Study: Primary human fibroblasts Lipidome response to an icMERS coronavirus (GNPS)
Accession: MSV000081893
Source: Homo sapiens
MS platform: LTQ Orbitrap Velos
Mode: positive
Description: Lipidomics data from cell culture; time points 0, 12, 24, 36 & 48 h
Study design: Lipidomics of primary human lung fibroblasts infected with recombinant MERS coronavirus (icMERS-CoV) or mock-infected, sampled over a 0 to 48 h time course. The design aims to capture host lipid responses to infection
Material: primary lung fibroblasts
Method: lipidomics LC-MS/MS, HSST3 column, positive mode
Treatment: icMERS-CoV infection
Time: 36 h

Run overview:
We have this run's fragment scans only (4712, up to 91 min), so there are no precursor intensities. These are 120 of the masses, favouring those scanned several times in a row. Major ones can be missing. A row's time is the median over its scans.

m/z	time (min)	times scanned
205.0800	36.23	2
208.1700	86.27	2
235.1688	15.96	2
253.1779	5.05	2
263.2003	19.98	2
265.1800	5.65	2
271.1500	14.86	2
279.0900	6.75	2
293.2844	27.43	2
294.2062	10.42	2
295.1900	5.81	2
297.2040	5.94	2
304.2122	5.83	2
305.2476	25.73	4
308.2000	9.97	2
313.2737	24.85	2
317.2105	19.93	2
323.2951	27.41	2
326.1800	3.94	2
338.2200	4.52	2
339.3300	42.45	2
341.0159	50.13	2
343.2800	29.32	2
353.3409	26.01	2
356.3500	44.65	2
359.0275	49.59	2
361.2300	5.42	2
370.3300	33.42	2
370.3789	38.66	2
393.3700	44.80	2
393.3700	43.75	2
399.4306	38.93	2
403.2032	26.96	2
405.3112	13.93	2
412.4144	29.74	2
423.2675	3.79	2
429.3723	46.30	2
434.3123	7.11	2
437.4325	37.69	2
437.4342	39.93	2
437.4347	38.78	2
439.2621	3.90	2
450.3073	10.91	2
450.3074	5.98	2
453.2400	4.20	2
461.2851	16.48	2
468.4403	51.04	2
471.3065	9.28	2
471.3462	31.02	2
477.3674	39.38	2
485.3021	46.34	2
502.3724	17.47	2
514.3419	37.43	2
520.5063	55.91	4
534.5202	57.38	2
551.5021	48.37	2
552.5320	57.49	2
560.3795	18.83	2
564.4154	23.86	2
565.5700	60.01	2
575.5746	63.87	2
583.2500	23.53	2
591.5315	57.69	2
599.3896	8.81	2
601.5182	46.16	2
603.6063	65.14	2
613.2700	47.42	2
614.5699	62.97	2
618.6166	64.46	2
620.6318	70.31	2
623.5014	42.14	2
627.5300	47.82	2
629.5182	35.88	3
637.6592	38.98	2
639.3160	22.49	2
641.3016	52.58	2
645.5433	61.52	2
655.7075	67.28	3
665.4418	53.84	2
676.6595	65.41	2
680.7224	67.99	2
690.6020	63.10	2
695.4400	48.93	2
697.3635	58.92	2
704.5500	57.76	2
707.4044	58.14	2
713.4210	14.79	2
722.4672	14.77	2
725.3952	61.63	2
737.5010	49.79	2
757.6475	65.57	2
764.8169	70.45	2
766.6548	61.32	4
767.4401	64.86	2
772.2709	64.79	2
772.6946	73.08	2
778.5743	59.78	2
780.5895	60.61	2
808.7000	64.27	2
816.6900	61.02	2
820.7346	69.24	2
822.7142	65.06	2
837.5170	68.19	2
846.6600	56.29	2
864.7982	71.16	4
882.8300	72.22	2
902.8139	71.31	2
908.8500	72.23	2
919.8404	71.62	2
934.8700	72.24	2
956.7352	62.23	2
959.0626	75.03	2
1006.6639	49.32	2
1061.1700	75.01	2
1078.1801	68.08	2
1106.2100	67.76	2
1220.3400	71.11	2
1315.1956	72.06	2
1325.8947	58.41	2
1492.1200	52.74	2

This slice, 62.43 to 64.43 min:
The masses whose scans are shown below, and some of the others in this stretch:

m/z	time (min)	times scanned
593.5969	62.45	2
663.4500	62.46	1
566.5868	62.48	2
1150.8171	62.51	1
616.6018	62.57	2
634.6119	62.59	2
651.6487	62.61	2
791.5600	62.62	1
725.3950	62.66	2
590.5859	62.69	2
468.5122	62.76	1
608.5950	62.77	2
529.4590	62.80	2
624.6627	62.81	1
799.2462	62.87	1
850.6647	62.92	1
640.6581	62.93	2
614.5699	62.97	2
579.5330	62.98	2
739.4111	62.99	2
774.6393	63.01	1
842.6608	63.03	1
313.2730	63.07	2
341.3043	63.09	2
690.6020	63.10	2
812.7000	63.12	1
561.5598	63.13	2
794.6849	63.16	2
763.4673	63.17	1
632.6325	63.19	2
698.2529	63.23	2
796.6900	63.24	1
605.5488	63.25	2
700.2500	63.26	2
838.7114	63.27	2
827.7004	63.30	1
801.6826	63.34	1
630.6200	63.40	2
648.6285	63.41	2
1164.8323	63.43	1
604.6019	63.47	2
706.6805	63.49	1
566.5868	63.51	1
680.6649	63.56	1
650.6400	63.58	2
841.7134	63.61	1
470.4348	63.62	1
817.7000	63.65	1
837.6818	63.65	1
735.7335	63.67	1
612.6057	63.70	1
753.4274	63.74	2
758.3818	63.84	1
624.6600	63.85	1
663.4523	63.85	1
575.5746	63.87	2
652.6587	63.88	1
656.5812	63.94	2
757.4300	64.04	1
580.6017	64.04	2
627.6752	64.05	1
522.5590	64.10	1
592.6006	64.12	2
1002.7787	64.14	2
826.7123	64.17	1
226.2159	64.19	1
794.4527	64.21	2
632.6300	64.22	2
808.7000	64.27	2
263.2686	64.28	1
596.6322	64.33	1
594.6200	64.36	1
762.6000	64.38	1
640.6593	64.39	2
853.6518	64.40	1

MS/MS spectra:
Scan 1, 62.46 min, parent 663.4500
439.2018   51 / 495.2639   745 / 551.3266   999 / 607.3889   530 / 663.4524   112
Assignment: Likely Tris(2,4-di-tert-butylphenyl)phosphate, CC(C)(C)c1ccc(OP(=O)(Oc2ccc(C(C)(C)C)cc2C(C)(C)C)Oc2ccc(C(C)(C)C)cc2C(C)(C)C)c(C(C)(C)C)c1 or a close isomer (C42H63O4P, [M+H]+). Estimated probability 0.75.
Ranked candidates for C42H63O4P [M+H]+:
  Tris(2,4-di-tert-butylphenyl)phosphate, CC(C)(C)c1ccc(OP(=O)(Oc2ccc(C(C)(C)C)cc2C(C)(C)C)Oc2ccc(C(C)(C)C)cc2C(C)(C)C)c(C(C)(C)C)c1 (0.40)
  tris(3,5-ditert-butylphenyl) phosphate, CC(C)(C)c1cc(OP(=O)(Oc2cc(C(C)(C)C)cc(C(C)(C)C)c2)Oc2cc(C(C)(C)C)cc(C(C)(C)C)c2)cc(C(C)(C)C)c1 (0.04)
  other (0.56)
Annotated peaks:
  439.2018 C26H32O4P+
  495.2639 C30H40O4P+
  551.3266 C34H48O4P+
  607.3889 C38H56O4P+ (C4H8 lost)
  663.4524 C42H64O4P+ precursor

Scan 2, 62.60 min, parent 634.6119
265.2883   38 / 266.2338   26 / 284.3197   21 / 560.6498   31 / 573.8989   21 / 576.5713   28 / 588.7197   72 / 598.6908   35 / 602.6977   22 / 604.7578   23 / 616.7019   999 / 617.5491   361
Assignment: Ion formula C41H80NO3+; adduct and structure open. A better scan would help confirm this. Much of the strong signal is not assigned to this ion.

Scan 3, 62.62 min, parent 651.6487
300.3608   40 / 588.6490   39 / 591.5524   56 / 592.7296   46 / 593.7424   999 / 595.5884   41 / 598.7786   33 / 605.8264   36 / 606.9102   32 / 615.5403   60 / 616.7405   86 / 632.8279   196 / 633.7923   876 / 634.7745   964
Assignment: Likely inorganic or metal-containing ion. A better scan would help confirm this. Estimated probability 0.73.

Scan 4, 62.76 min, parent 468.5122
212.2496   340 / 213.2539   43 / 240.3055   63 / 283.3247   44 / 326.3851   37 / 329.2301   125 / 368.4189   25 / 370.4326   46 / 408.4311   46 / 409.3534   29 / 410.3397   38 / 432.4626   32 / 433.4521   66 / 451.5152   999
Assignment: Best ion formula, uncertain: C31H66NO+. A better scan would help confirm this.

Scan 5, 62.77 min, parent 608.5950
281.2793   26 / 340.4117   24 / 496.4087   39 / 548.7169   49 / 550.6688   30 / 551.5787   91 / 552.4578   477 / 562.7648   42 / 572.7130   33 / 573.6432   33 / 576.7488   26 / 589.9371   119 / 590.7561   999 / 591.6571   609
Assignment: Best ion formula, uncertain: C39H78NO3+. A better scan would help confirm this.

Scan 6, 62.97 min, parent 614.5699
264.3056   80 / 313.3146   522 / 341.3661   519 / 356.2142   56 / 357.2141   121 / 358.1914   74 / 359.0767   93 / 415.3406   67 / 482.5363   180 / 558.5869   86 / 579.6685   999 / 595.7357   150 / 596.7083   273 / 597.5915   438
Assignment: Best ion formula, uncertain: C37H76NO5+. A better scan would help confirm this. Much of the strong signal is not assigned to this ion.

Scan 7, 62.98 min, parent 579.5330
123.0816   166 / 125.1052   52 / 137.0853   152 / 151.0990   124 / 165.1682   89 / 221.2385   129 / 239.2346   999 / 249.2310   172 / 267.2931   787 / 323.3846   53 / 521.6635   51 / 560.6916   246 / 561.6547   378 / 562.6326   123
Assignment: Ion formula C37H71O4+; adduct and structure open. A better scan would help confirm this.

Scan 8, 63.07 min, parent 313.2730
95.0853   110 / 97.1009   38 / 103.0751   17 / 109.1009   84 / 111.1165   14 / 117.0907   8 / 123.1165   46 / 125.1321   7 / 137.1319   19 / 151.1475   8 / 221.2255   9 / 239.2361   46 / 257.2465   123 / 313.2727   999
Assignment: Likely the lipid MG 16:0 (C19H38O4, [M+H-H2O]+). Estimated probability 0.74.
Annotated peaks:
  95.0853 C7H11+
  97.1009 C7H13+
  103.0751 C5H11O2+
  109.1009 C8H13+
  111.1165 C8H15+
  117.0907 C6H13O2+
  123.1165 C9H15+
  125.1321 C9H17+
  137.1319 C10H17+
  151.1475 C11H19+
  221.2255 C16H29+ (C3H8O3 lost)
  239.2361 C16H31O+ (C3H6O2 lost)
  257.2465 C16H33O2+ (C3H4O lost)
  313.2727 C19H37O3+ precursor

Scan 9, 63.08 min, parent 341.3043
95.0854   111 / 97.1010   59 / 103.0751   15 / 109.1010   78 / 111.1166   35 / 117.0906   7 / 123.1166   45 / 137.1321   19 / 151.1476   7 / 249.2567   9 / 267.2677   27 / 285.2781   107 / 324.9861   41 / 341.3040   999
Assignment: Likely the lipid MG 18:0 (C21H42O4, [M+H-H2O]+). Estimated probability 0.83.
Annotated peaks:
  95.0854 C7H11+
  97.1010 C7H13+
  103.0751 C5H11O2+
  109.1010 C8H13+
  111.1166 C8H15+
  117.0906 C6H13O2+
  123.1166 C9H15+
  137.1321 C10H17+
  151.1476 C11H19+
  249.2567 C18H33+ (C3H8O3 lost)
  267.2677 C18H35O+ (C3H6O2 lost)
  285.2781 C18H37O2+ (C3H4O lost)
  341.3040 C21H41O3+ precursor

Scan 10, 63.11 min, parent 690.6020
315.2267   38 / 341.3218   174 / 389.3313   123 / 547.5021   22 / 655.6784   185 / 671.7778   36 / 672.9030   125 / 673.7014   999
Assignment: Ion formula C43H80NO5+; adduct and structure open. A better scan would help confirm this. Much of the strong signal is not assigned to this ion.

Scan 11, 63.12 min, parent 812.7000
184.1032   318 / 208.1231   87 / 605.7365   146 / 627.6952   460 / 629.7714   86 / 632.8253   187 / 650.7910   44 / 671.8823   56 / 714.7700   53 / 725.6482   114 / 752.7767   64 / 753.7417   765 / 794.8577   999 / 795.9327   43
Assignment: Best ion formula, uncertain: C48H94NO8+. A better scan would help confirm this. Much of the strong signal is not assigned to this ion.

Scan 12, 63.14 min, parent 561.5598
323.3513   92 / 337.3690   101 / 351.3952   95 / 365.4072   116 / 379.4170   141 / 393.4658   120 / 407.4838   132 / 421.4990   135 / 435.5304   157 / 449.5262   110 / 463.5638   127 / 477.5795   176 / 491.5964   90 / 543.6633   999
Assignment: Best ion formula, uncertain: C38H73O2+. A better scan would help confirm this. Much of the strong signal is not assigned to this ion.

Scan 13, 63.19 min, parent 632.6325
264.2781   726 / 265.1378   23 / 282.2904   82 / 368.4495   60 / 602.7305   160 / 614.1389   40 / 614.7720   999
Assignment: Ion formula C42H82NO2+; adduct and structure open. A better scan would help confirm this. Much of the strong signal is not assigned to this ion.

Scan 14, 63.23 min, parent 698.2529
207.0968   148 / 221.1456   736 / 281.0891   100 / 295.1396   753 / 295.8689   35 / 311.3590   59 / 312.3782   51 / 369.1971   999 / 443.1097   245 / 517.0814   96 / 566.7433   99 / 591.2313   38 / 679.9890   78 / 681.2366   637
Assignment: Likely siloxane background ion. A better scan would help confirm this. Estimated probability 0.93.

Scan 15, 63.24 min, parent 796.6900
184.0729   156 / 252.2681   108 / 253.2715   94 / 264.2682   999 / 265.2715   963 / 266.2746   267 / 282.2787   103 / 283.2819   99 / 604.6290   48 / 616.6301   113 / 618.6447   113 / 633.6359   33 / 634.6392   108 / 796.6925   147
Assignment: Losses from the precursor: C6H10O5 to 634.6392, C6H12O6 to 616.6301.

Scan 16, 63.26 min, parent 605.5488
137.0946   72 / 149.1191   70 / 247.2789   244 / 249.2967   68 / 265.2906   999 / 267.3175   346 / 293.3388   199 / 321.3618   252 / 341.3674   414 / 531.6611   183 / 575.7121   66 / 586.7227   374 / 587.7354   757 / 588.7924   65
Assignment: Best ion formula, uncertain: C39H73O4+. A better scan would help confirm this.

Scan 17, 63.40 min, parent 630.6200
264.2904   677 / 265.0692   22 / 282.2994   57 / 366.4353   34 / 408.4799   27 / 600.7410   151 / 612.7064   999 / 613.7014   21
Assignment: Ion formula C42H80NO2+; adduct and structure open. A better scan would help confirm this. Much of the strong signal is not assigned to this ion.

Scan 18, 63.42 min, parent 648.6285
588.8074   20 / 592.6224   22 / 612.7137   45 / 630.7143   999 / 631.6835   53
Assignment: Ion formula C42H82NO3+; adduct and structure open. A better scan would help confirm this. Much of the strong signal is not assigned to this ion.

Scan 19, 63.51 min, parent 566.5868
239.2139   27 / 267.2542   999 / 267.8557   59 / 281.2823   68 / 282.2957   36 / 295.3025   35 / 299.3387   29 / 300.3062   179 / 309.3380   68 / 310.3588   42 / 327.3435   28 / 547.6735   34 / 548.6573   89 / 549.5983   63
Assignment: C37H76NO2+; most likely C37H75NO2 as [M+H]+. No structure assigned. A better scan would help confirm this. Estimated probability 0.85.
Annotated peaks:
  281.2823 C19H37O+

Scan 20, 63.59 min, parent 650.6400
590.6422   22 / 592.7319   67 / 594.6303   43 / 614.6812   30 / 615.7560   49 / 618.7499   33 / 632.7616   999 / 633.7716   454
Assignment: Likely inorganic or metal-containing ion. Estimated probability 0.80.

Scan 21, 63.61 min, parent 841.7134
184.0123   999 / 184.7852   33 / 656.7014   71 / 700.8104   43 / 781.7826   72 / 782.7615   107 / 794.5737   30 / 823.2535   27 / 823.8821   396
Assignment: Likely the lipid SM 44:2;O2 (C49H97N2O6P, [M+H]+). A better scan would help confirm this. Estimated probability 0.89.
Annotated peaks:
  656.7014 C46H90N+

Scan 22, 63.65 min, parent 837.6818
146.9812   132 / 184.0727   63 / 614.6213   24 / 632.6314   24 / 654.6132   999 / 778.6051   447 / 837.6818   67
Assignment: Likely the lipid SM 42:1;O2 (C47H95N2O6P, [M+Na]+). Estimated probability 0.83.
Annotated peaks:
  146.9812 C2H5NaO4P+
  778.6051 C44H86NNaO6P+ (C3H9N lost)
  837.6818 C47H95N2NaO6P+ precursor

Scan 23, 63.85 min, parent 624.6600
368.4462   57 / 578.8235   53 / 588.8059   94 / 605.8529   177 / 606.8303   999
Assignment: Likely inorganic or metal-containing ion. A better scan would help confirm this. Estimated probability 0.70.

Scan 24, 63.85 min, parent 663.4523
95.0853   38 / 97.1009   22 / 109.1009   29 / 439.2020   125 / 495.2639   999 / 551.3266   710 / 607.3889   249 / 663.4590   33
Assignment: Likely Tris(2,4-di-tert-butylphenyl)phosphate, CC(C)(C)c1ccc(OP(=O)(Oc2ccc(C(C)(C)C)cc2C(C)(C)C)Oc2ccc(C(C)(C)C)cc2C(C)(C)C)c(C(C)(C)C)c1 or a close isomer (C42H63O4P, [M+H]+). Estimated probability 0.75.
Ranked candidates for C42H63O4P [M+H]+:
  Tris(2,4-di-tert-butylphenyl)phosphate, CC(C)(C)c1ccc(OP(=O)(Oc2ccc(C(C)(C)C)cc2C(C)(C)C)Oc2ccc(C(C)(C)C)cc2C(C)(C)C)c(C(C)(C)C)c1 (0.40)
  tris(3,5-ditert-butylphenyl) phosphate, CC(C)(C)c1cc(OP(=O)(Oc2cc(C(C)(C)C)cc(C(C)(C)C)c2)Oc2cc(C(C)(C)C)cc(C(C)(C)C)c2)cc(C(C)(C)C)c1 (0.04)
  other (0.56)
Annotated peaks:
  439.2020 C26H32O4P+
  495.2639 C30H40O4P+
  551.3266 C34H48O4P+
  607.3889 C38H56O4P+ (C4H8 lost)
  663.4590 C42H64O4P+ precursor

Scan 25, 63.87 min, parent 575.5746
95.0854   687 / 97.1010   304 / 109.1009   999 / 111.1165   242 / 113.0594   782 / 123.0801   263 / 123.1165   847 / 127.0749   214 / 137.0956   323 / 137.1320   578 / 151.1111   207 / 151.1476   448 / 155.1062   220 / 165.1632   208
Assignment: Best ion formula, uncertain: C39H75O2+. Estimated probability 0.56.
Annotated peaks:
  95.0854 C7H11+
  97.1010 C7H13+
  109.1009 C8H13+
  111.1165 C8H15+
  113.0594 C6H9O2+
  123.0801 C8H11O+
  123.1165 C9H15+
  127.0749 C7H11O2+
  137.0956 C9H13O+
  137.1320 C10H17+
  151.1111 C10H15O+
  151.1476 C11H19+
  155.1062 C9H15O2+
  165.1632 C12H21+

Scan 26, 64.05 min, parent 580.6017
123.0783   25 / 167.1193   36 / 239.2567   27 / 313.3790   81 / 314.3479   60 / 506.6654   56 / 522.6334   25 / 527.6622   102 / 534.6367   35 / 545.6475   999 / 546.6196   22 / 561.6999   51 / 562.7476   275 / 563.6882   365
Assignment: Best ion formula, uncertain: C38H78NO2+. Much of the strong signal is not assigned to this ion.

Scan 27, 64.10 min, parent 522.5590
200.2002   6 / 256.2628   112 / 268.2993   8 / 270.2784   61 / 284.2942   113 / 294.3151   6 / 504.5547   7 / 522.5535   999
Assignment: Candidate ion formulas, none certain: C35H72NO+, score 0.77. The first would be C35H71NO as [M+H]+. Assuming C35H72NO+: assigned ions: 294.3151 C20H40N+, 284.2942 C18H38NO+, 270.2784 C17H36NO+, 268.2993 C18H38N+, 256.2628 C16H34NO+, 200.2002 C12H26NO+.

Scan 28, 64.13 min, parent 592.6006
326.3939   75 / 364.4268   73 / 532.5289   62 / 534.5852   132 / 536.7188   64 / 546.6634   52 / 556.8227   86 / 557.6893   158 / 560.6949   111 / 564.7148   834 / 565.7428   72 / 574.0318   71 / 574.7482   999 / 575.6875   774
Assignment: Ion formula C39H78NO2+; adduct and structure open. A better scan would help confirm this.

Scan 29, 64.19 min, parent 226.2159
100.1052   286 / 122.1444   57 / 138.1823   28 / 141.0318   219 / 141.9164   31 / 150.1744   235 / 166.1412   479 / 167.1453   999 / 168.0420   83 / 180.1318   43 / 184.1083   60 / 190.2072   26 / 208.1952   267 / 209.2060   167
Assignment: Best ion formula, uncertain: C14H28NO+. A better scan would help confirm this. Much of the strong signal is not assigned to this ion.

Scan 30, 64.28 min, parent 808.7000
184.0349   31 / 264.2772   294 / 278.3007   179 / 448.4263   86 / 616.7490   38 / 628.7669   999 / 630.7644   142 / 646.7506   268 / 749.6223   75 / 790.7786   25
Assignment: Best ion formula, uncertain: C49H94NO7+. A better scan would help confirm this. Much of the strong signal is not assigned to this ion.

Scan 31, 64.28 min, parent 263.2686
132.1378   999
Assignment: Best ion formula, uncertain: C14H35N2O2+. A better scan would help confirm this. Estimated probability 0.73.
Annotated peaks:
  132.1378 C7H18NO+

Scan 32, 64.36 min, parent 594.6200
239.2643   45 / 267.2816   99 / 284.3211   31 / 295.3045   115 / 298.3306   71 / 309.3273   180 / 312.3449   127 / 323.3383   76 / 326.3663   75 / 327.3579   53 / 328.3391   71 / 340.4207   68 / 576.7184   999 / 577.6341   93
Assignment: Ion formula C39H80NO2+; adduct and structure open. A better scan would help confirm this.

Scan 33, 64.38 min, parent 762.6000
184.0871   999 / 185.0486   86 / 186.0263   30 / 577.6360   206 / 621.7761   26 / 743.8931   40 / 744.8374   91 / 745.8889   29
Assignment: Tentatively the lipid PC 34:0 (C42H84NO8P, [M+H]+). A better scan would help confirm this. Estimated probability 0.55.

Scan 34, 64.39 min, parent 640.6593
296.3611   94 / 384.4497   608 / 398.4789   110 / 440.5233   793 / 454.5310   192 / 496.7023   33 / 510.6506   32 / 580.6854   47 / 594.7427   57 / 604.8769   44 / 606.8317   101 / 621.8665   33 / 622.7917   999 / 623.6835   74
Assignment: Best ion formula, uncertain: C41H86NO3+. A better scan would help confirm this.

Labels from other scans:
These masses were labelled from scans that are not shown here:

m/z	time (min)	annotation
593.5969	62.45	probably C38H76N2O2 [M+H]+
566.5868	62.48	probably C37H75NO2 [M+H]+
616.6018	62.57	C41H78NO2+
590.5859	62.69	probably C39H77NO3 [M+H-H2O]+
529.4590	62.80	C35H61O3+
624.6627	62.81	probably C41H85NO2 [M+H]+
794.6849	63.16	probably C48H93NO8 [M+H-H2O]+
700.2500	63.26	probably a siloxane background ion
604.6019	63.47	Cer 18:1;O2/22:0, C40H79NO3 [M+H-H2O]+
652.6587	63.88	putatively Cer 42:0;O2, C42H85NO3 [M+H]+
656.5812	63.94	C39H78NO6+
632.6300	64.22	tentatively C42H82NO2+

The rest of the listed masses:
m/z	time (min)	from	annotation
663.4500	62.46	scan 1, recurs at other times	likely Tris(2,4-di-tert-butylphenyl)phosphate or an isomer, C42H63O4P [M+H]+, usually a lab contaminant (perhaps background, or a peak's tail)
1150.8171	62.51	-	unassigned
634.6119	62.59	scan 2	probably C41H80NO3+ (the spectrum may be mixed)
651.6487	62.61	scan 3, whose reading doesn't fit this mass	unassigned
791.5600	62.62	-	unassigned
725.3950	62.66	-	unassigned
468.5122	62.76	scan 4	tentatively C31H66NO+
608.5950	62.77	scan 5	tentatively C39H78NO3+
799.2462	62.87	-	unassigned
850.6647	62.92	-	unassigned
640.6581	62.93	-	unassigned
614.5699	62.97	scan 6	tentatively C37H76NO5+ (the spectrum may be mixed)
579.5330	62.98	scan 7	probably C37H71O4+
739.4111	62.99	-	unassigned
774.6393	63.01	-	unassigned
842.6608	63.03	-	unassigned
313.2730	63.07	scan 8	likely MG 16:0, C19H38O4 [M+H-H2O]+
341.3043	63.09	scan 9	likely MG 18:0, C21H42O4 [M+H-H2O]+
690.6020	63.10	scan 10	probably C43H80NO5+ (the spectrum may be mixed)
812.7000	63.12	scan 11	tentatively C48H94NO8+ (the spectrum may be mixed)
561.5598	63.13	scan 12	tentatively C38H73O2+ (the spectrum may be mixed)
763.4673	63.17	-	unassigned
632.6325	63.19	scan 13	probably C42H82NO2+ (the spectrum may be mixed)
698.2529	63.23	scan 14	probably a siloxane background ion
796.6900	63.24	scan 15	unassigned
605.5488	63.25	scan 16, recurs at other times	tentatively C39H73O4+ (perhaps background, or a peak's tail)
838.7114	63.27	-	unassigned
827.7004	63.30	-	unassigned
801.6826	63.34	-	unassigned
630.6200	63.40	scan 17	probably C42H80NO2+ (the spectrum may be mixed)
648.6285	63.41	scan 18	probably C42H82NO3+ (the spectrum may be mixed)
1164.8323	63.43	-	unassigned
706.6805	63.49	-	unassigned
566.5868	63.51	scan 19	probably C37H75NO2 [M+H]+
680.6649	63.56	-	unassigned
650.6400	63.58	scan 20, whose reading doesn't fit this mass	unassigned
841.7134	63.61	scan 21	likely SM 44:2;O2, C49H97N2O6P [M+H]+
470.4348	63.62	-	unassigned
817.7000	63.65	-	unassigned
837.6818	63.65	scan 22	likely SM 42:1;O2, C47H95N2O6P [M+Na]+
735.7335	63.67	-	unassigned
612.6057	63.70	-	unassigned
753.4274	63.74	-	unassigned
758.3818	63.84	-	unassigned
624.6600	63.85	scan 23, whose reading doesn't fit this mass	unassigned
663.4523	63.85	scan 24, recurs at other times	likely Tris(2,4-di-tert-butylphenyl)phosphate or an isomer, C42H63O4P [M+H]+, usually a lab contaminant (perhaps background, or a peak's tail)
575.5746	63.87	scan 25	tentatively C39H75O2+
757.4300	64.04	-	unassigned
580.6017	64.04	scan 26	tentatively C38H78NO2+ (the spectrum may be mixed)
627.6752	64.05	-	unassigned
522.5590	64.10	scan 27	unassigned
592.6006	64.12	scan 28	probably C39H78NO2+
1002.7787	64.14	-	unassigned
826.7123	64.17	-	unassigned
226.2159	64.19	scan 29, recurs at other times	tentatively C14H28NO+ (the spectrum may be mixed) (perhaps background, or a peak's tail)
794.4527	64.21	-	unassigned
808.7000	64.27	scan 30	tentatively C49H94NO7+ (the spectrum may be mixed)
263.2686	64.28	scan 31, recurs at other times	tentatively C14H35N2O2+ (perhaps background, or a peak's tail)
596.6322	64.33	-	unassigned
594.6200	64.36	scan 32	probably C39H80NO2+
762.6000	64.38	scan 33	tentatively PC 34:0, C42H84NO8P [M+H]+
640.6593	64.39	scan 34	tentatively C41H86NO3+
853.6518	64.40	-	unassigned